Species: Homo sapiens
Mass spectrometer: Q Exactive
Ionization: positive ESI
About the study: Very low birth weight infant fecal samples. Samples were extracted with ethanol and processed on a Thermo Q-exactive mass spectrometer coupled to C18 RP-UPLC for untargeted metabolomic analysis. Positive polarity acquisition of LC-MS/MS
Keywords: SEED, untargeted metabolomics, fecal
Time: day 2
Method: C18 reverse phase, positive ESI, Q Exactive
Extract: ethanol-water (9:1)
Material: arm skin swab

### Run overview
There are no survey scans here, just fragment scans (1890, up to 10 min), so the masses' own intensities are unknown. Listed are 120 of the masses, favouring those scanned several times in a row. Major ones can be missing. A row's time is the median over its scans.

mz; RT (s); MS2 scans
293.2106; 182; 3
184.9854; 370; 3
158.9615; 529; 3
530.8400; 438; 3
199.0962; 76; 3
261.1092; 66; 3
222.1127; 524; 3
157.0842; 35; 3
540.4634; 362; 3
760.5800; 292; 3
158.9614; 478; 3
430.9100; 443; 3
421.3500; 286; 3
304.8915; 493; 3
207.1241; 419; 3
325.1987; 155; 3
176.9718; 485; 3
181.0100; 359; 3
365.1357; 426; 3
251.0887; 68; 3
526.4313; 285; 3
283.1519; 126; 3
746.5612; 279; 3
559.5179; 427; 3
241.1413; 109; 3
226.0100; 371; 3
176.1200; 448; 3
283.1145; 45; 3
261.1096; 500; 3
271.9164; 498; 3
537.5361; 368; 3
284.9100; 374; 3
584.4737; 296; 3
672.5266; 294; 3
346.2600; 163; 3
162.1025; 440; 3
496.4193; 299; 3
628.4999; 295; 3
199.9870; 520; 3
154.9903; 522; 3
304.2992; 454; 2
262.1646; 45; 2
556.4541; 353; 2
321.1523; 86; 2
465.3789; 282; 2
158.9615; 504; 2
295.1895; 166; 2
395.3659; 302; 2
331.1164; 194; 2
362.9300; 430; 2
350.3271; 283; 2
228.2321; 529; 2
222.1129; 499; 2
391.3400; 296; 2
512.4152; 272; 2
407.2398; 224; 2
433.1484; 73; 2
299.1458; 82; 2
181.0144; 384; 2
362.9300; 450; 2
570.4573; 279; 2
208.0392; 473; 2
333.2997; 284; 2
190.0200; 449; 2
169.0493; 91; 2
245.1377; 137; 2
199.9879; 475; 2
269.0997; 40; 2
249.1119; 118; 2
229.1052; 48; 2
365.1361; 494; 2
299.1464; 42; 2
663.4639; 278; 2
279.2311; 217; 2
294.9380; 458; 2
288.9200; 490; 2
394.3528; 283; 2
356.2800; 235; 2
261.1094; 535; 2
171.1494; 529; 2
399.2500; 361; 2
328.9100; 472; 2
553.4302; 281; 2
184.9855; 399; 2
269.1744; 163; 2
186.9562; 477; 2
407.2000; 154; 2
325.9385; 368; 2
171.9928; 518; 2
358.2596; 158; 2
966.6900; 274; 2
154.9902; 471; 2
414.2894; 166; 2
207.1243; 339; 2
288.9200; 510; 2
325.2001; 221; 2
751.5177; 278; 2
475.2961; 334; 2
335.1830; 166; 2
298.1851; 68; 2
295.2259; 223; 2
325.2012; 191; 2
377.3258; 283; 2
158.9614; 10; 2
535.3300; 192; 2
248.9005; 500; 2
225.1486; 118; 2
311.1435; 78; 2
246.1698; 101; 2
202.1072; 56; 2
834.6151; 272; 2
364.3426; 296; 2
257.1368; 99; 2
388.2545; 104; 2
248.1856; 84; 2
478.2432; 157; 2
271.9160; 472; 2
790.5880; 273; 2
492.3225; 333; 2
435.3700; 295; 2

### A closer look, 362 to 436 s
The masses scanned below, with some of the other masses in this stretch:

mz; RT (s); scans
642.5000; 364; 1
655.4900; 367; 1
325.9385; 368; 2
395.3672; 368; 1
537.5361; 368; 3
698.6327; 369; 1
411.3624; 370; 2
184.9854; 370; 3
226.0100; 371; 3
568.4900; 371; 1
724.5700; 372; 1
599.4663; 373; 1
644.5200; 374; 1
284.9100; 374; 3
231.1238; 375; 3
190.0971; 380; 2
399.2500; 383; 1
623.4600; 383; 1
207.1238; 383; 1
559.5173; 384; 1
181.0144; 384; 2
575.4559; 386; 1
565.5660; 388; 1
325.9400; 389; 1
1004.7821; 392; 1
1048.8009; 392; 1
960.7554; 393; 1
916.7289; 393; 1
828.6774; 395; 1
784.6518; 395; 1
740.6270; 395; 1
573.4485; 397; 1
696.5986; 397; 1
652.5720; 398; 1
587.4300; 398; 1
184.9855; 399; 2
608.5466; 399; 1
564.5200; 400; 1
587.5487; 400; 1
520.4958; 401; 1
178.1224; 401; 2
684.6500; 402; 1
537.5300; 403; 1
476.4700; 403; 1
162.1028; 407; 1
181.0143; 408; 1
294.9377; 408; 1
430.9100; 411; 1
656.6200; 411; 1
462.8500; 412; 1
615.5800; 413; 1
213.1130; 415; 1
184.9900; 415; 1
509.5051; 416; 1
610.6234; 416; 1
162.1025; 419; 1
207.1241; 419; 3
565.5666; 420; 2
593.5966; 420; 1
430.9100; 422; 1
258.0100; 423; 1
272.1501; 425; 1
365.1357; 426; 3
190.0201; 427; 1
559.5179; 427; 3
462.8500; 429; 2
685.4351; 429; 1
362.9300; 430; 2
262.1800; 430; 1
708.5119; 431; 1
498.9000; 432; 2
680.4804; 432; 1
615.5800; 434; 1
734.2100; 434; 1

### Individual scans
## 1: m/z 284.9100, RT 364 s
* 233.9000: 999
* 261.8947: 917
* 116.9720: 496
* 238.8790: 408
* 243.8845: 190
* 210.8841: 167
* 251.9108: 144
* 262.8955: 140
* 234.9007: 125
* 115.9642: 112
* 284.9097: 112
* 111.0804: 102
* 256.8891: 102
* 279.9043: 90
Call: Likely inorganic or metal-containing ion. Estimated probability 0.80.

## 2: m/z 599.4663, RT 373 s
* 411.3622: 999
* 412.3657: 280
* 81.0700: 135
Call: Assigned ions: 411.3622 C29H47O+, 81.0700 C6H9+. Ion C38H63O5+, likely [M+H]+ of C38H62O5; structure open. Estimated probability 0.79. Likely class: Steroids and steroid derivatives.
Possible structures for C38H62O5 [M+H]+ (probability):
CCC(CCC(C)C1CCC2C3C(=O)C=C4CC(OC(=O)CCCCCCCC(=O)O)CCC4(C)C3CCC12C)C(C)C (in silico): 13%
CCCCCCCCCCCCC=CC12C(=O)OC3(C)OC4(C)OC(=O)C(=CC1CCCCCCCCCCCC)C4C32: 6%
none of these: 81%

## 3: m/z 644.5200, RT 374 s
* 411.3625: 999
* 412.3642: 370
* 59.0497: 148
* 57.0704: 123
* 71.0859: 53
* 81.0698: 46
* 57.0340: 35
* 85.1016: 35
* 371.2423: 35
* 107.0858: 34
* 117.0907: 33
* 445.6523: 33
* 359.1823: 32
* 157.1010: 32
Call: Fragments with one fitting formula: 71.0859 C5H11+, 59.0497 C3H7O+, 57.0704 C4H9+.

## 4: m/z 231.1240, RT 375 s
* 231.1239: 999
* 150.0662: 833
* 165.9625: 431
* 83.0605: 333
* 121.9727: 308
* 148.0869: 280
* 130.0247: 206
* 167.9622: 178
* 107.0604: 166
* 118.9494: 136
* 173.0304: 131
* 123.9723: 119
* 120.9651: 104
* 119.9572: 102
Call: Ion formula C12H15N4O+; adduct and structure open. This scan alone may not settle the call.

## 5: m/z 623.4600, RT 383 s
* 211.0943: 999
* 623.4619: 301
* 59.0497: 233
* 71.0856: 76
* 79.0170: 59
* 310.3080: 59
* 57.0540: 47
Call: Tentative composition C38H64NaO5+. This ion alone may not settle the call. Estimated probability 0.51.

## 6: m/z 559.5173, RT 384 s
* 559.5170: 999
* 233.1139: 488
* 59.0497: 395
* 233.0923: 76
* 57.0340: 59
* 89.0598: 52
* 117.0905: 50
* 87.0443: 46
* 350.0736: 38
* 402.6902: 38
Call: Tentative composition C36H67N2O2+. This scan alone may not settle the call.

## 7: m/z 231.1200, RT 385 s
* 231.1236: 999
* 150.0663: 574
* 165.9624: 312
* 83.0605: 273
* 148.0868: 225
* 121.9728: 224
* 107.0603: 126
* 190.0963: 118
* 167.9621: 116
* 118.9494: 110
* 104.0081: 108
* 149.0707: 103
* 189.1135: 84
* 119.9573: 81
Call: Fragments with one fitting formula: 107.0603 C6H7N2+, 83.0605 C4H7N2+.

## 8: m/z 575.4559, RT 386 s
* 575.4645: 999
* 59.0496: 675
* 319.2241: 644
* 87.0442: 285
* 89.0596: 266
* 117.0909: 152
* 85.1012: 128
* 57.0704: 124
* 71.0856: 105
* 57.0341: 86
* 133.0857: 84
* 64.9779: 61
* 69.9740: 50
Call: Fragments with one fitting formula: 89.0596 C4H9O2+, 87.0442 C4H7O2+, 85.1012 C6H13+, 59.0496 C3H7O+, 57.0704 C4H9+.

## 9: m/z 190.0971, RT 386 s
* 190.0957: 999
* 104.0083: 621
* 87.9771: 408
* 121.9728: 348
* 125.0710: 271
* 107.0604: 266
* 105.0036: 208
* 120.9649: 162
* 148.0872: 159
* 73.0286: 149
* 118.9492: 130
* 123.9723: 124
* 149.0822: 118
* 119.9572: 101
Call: Precursor loses C2H2O to 148.0872. Fragments with one fitting formula: 107.0604 C6H7N2+.

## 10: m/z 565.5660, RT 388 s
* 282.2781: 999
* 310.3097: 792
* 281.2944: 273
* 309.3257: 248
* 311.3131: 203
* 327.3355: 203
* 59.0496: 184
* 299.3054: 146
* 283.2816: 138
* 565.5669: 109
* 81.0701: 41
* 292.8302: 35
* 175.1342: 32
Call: Fragments: 310.3097 C20H40NO+, 282.2781 C18H36NO+. [M+H]+ of C36H72N2O2; probably N-[2-(hexadecanoylamino)ethyl]octadecanamide, CCCCCCCCCCCCCCCCCC(=O)NCCNC(=O)CCCCCCCCCCCCCCC or a near isomer. Estimated probability 0.73. Likely class: Fatty Acyls.

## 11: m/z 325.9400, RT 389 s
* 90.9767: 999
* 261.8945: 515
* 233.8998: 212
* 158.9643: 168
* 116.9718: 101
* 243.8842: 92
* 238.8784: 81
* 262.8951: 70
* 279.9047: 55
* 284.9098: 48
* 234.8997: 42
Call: Likely inorganic or metal-containing ion. Estimated probability 0.80.

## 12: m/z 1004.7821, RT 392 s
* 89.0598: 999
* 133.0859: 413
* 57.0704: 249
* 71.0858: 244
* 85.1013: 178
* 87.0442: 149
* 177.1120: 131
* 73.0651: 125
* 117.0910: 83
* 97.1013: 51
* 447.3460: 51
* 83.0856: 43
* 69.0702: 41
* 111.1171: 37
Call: Fragments with one fitting formula: 89.0598 C4H9O2+, 87.0442 C4H7O2+, 85.1013 C6H13+, 71.0858 C5H11+, 57.0704 C4H9+.

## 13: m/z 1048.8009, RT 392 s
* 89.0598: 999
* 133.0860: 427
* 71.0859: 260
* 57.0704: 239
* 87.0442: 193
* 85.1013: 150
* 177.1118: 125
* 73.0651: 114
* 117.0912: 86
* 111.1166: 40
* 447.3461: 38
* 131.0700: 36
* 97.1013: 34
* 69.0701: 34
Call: Fragments with one fitting formula: 89.0598 C4H9O2+, 87.0442 C4H7O2+, 85.1013 C6H13+, 71.0859 C5H11+, 57.0704 C4H9+.

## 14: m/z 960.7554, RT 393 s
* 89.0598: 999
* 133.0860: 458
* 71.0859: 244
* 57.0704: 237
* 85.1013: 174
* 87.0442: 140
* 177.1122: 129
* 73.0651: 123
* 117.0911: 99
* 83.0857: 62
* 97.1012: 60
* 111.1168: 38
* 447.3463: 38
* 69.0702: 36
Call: Assigned product ions: 133.0860 C6H13O3+, 89.0598 C4H9O2+, 71.0859 C5H11+. Ion C50H106NO15+, likely [M+NH4]+ of C50H102O15; structure open. Estimated probability 0.89.
Possible structures for C50H102O15 [M+NH4]+ (probability):
CCCCCCCCCCCCCCCCCCCCCCOCCOCCOCCOCCOCCOCCOCCOCCOCCOCCOCCOCCOCCOCCO (in silico): 15%
none of these: 85%

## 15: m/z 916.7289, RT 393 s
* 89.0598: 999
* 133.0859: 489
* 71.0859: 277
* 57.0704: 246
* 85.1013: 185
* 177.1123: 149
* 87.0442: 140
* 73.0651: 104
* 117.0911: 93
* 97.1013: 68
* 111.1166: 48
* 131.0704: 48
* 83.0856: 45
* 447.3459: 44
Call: Fragments with one fitting formula: 89.0598 C4H9O2+, 87.0442 C4H7O2+, 85.1013 C6H13+, 71.0859 C5H11+, 57.0704 C4H9+.

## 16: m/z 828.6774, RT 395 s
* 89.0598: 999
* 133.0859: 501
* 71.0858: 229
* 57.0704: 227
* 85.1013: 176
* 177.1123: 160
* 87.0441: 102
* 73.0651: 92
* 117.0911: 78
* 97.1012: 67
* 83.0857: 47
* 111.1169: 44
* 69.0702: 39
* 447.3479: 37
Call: Fragment formulas: 85.1013 C6H13+, 71.0858 C5H11+, 57.0704 C4H9+. Tentative composition C44H94NO12+. Estimated probability 0.69.
Possible structures for C44H90O12 [M+NH4]+ (probability):
CCCCCCCCCCCCCCCCCCCCCCOCCOCCOCCOCCOCCOCCOCCOCCOCCOCCOCCO (in silico): 17%
none of these: 83%

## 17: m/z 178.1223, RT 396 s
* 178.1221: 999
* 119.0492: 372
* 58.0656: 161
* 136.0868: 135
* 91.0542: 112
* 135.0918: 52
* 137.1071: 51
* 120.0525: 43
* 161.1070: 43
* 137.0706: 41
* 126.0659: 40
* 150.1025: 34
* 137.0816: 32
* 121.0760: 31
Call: Precursor loses C3H9N to 119.0492. Ion C11H16NO+, likely [M]+ of C11H16NO; structure open. This scan alone may not settle the call. Estimated probability 0.79.
Possible structures for C11H16NO [M]+ (probability):
trimethyl(phenacyl)azanium, C[N+](C)(C)CC(=O)c1ccccc1: 29%
(3-formylphenyl)methyl-trimethylazanium, C[N+](C)(C)Cc1cccc(C=O)c1: 4%
(2-formylphenyl)methyl-trimethylazanium, C[N+](C)(C)Cc1ccccc1C=O: 3%
none of these: 64%

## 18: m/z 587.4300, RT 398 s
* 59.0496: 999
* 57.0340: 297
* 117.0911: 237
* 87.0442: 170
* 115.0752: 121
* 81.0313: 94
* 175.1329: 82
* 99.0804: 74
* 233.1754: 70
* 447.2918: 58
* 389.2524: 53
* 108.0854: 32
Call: Fragments with one fitting formula: 87.0442 C4H7O2+, 59.0496 C3H7O+, 57.0340 C3H5O+.

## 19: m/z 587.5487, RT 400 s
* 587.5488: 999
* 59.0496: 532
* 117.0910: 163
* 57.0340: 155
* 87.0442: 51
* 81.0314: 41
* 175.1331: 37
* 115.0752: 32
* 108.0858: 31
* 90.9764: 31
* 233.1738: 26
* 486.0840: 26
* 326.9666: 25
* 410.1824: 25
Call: Likely inorganic or metal-containing ion. This scan alone may not settle the call. Estimated probability 0.78.

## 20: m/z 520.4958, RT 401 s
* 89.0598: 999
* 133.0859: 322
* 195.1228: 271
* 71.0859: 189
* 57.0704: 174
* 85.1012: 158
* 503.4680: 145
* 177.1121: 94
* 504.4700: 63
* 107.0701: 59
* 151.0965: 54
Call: Precursor loses NH3 to 503.4680. Fragment formulas: 195.1228 C8H19O5+, 85.1012 C6H13+, 71.0859 C5H11+, 57.0704 C4H9+. [M+NH4]+ of C30H62O5; a weak lead is 2-[2-[2-(2-docosoxyethoxy)ethoxy]ethoxy]ethanol, CCCCCCCCCCCCCCCCCCCCCCOCCOCCOCCOCCO or something close to it. Estimated probability 0.58. Likely class: Organooxygen compounds.

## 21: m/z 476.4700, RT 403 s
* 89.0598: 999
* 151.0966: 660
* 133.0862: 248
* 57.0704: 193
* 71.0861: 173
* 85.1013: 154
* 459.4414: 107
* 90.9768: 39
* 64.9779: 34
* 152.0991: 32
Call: Assigned product ions: 151.0966 C6H15O4+, 71.0861 C5H11+, 57.0704 C4H9+. [M+NH4]+ of C28H58O4; a weak lead is 2-[2-(2-docosoxyethoxy)ethoxy]ethanol, CCCCCCCCCCCCCCCCCCCCCCOCCOCCOCCO or something close to it. Estimated probability 0.67. Likely class: Organooxygen compounds.

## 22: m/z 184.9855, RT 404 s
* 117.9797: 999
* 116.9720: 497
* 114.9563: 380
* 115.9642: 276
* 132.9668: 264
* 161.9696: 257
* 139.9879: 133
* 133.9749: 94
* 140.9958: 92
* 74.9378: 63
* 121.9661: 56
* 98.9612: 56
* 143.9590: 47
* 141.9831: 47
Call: Likely inorganic or metal-containing ion. Estimated probability 0.80.

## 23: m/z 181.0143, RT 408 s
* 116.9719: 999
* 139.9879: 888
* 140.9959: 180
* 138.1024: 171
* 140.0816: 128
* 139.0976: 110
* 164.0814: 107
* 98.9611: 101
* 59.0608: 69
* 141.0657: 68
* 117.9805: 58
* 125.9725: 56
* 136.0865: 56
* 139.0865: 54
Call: Probably not a sample metabolite as such: nickel adduct ion, NiC6H9N3+. Estimated probability 0.54.

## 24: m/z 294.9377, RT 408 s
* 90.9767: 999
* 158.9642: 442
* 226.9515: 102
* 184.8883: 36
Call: Likely salt cluster ion. Estimated probability 0.80.

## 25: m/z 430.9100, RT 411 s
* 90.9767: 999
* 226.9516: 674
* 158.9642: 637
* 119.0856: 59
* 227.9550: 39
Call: Likely salt cluster ion. Estimated probability 0.80.

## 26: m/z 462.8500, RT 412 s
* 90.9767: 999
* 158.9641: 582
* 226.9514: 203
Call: Probably not a sample metabolite as such: salt cluster ion, C4H8O10Cl2Na6K+. Estimated probability 0.87.

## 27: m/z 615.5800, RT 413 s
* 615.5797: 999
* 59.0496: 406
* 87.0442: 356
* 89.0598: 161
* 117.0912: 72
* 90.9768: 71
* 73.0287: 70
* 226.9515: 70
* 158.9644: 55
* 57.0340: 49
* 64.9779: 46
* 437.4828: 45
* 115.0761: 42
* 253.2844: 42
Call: Likely inorganic or metal-containing ion. This scan alone may not settle the call. Estimated probability 0.78.

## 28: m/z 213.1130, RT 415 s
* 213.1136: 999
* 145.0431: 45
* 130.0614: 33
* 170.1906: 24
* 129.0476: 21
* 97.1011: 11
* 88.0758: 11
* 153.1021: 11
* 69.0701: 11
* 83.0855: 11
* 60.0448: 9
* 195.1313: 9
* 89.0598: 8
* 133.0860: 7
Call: Tentative composition C11H17O4+. This spectrum alone may not be enough to confirm it.

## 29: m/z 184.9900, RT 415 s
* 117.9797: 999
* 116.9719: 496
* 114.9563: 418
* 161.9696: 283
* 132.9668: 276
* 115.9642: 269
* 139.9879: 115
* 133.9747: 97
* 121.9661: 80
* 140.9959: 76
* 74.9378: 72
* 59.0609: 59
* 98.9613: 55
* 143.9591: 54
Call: Likely inorganic or metal-containing ion. Estimated probability 0.80.

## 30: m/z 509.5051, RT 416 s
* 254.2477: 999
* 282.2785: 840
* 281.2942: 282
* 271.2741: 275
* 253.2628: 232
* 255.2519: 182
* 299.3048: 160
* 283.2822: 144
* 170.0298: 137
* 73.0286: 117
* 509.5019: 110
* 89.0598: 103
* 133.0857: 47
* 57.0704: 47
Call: Fragment formulas: 282.2785 C18H36NO+, 281.2942 C18H37N2+, 254.2477 C16H32NO+. [M+H]+ of C32H64N2O2; probably N-[2-(tetradecanoylamino)ethyl]hexadecanamide, CCCCCCCCCCCCCCCC(=O)NCCNC(=O)CCCCCCCCCCCCC or a near isomer. Estimated probability 0.78.

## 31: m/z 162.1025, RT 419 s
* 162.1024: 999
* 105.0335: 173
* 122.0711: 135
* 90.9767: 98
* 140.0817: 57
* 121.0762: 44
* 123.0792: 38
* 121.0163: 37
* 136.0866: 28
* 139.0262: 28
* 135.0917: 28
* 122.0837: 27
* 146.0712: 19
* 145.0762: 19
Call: Precursor loses NH3 to 145.0762, HCN to 135.0917. Assigned ions: 146.0712 C8H8N3+, 145.0762 C9H9N2+, 136.0866 C7H10N3+, 135.0917 C8H11N2+, 122.0711 C6H8N3+, 121.0762 C7H9N2+. Ion C9H12N3+, likely [M+H]+ of C9H11N3; structure open.

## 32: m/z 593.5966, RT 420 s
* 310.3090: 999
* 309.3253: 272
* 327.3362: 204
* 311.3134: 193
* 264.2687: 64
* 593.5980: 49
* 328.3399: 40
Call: Peaks explained: 327.3362 C20H43N2O+, 310.3090 C20H40NO+, 309.3253 C20H41N2+, 264.2687 C18H34N+. [M+H]+ of C38H76N2O2; probably CCCCCCCCCCCCCCCCCC(=O)NCCNC(=O)CCCCCCCCCCCCCCCCC or a near isomer. Estimated probability 0.75. Likely class: Fatty Acyls.

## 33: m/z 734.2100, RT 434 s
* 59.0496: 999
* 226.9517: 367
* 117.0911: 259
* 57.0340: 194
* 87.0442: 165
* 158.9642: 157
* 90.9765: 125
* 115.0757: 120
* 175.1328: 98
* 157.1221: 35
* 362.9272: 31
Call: Fragments with one fitting formula: 115.0757 C6H11O2+, 87.0442 C4H7O2+, 59.0496 C3H7O+, 57.0340 C3H5O+.

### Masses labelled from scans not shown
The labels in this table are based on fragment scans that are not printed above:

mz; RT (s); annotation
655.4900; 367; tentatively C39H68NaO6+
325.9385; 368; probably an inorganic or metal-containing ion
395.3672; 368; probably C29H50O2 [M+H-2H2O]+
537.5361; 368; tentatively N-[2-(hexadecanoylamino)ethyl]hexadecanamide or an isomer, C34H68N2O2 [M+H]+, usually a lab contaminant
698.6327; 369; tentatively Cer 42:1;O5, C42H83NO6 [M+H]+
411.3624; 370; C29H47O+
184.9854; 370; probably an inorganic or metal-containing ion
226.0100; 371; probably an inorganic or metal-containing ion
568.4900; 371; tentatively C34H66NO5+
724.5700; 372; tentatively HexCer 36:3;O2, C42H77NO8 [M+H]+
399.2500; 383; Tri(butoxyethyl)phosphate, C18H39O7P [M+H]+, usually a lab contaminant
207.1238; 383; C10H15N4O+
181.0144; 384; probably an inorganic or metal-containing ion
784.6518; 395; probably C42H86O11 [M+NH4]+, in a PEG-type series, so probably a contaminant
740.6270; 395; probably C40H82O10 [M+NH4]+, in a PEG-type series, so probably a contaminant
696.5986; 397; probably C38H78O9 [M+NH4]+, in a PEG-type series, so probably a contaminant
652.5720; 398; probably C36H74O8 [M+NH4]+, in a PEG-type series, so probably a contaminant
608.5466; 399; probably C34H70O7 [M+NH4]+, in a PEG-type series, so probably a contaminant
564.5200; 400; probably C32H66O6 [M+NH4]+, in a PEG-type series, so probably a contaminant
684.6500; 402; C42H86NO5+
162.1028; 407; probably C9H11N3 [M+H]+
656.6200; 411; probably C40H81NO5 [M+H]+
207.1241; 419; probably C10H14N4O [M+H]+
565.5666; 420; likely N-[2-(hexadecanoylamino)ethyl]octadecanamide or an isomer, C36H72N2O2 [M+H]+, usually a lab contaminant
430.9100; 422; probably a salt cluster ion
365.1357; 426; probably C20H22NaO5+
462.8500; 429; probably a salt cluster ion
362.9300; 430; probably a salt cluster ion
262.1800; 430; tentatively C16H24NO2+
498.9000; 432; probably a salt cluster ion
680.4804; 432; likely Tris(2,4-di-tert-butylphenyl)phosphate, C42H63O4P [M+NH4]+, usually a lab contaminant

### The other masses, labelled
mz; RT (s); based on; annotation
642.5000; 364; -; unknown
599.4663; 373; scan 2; probably C38H62O5 [M+H]+
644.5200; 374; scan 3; unknown
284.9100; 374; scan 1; probably an inorganic or metal-containing ion
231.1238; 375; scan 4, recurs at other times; probably C12H15N4O+ (perhaps background, or a peak's tail)
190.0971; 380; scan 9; unknown
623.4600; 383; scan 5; tentatively C38H64NaO5+
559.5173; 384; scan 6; tentatively C36H67N2O2+
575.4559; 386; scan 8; unknown
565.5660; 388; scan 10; likely N-[2-(hexadecanoylamino)ethyl]octadecanamide or an isomer, C36H72N2O2 [M+H]+, usually a lab contaminant
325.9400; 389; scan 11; probably an inorganic or metal-containing ion
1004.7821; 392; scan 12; unknown
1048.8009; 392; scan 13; unknown
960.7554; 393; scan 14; probably C50H102O15 [M+NH4]+
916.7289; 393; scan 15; unknown
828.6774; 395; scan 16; tentatively C44H94NO12+, in a PEG-type series, so probably a contaminant
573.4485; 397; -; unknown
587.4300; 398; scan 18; unknown
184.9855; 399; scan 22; probably an inorganic or metal-containing ion
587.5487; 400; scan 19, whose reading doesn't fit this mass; unknown
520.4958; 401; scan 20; tentatively 2-[2-[2-(2-docosoxyethoxy)ethoxy]ethoxy]ethanol or an isomer, C30H62O5 [M+NH4]+, usually a lab contaminant
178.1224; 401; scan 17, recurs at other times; probably C11H16NO [M]+ (perhaps background, or a peak's tail)
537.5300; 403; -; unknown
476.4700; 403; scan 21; tentatively 2-[2-(2-docosoxyethoxy)ethoxy]ethanol or an isomer, C28H58O4 [M+NH4]+, usually a lab contaminant
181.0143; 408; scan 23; probably a nickel adduct ion
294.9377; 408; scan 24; probably a salt cluster ion
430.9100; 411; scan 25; probably a salt cluster ion
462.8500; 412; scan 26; probably a salt cluster ion
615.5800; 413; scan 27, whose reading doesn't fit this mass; unknown
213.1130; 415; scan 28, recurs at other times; tentatively C11H17O4+ (perhaps background, or a peak's tail)
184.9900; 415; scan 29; probably an inorganic or metal-containing ion
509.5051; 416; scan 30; likely N-[2-(tetradecanoylamino)ethyl]hexadecanamide or an isomer, C32H64N2O2 [M+H]+, usually a lab contaminant
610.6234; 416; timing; probably [M+NH4]+ of the molecule that gives 593.5966 (C38H76N2O2), usually a lab contaminant
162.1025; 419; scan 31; probably C9H11N3 [M+H]+
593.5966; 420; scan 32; likely CCCCCCCCCCCCCCCCCC(=O)NCCNC(=O)CCCCCCCCCCCCCCCCC or an isomer, C38H76N2O2 [M+H]+, usually a lab contaminant
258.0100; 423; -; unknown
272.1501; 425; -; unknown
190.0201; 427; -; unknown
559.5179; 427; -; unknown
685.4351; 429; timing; probably [M+Na]+ of the molecule that gives 680.4804 (likely Tris(2,4-di-tert-butylphenyl)phosphate), usually a lab contaminant
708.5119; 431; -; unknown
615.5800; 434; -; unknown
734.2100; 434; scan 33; unknown

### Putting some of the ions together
- At 420 s, 2 masses probably come from one molecule, likely CCCCCCCCCCCCCCCCCC(=O)NCCNC(=O)CCCCCCCCCCCCCCCCC or an isomer (C38H76N2O2), usually a lab contaminant: 593.5966 [M+H]+ and 610.6234 [M+NH4]+.
- At 432 s, 2 masses probably come from one molecule, likely Tris(2,4-di-tert-butylphenyl)phosphate (C42H63O4P), usually a lab contaminant: 680.4804 [M+NH4]+ and 685.4351 [M+Na]+.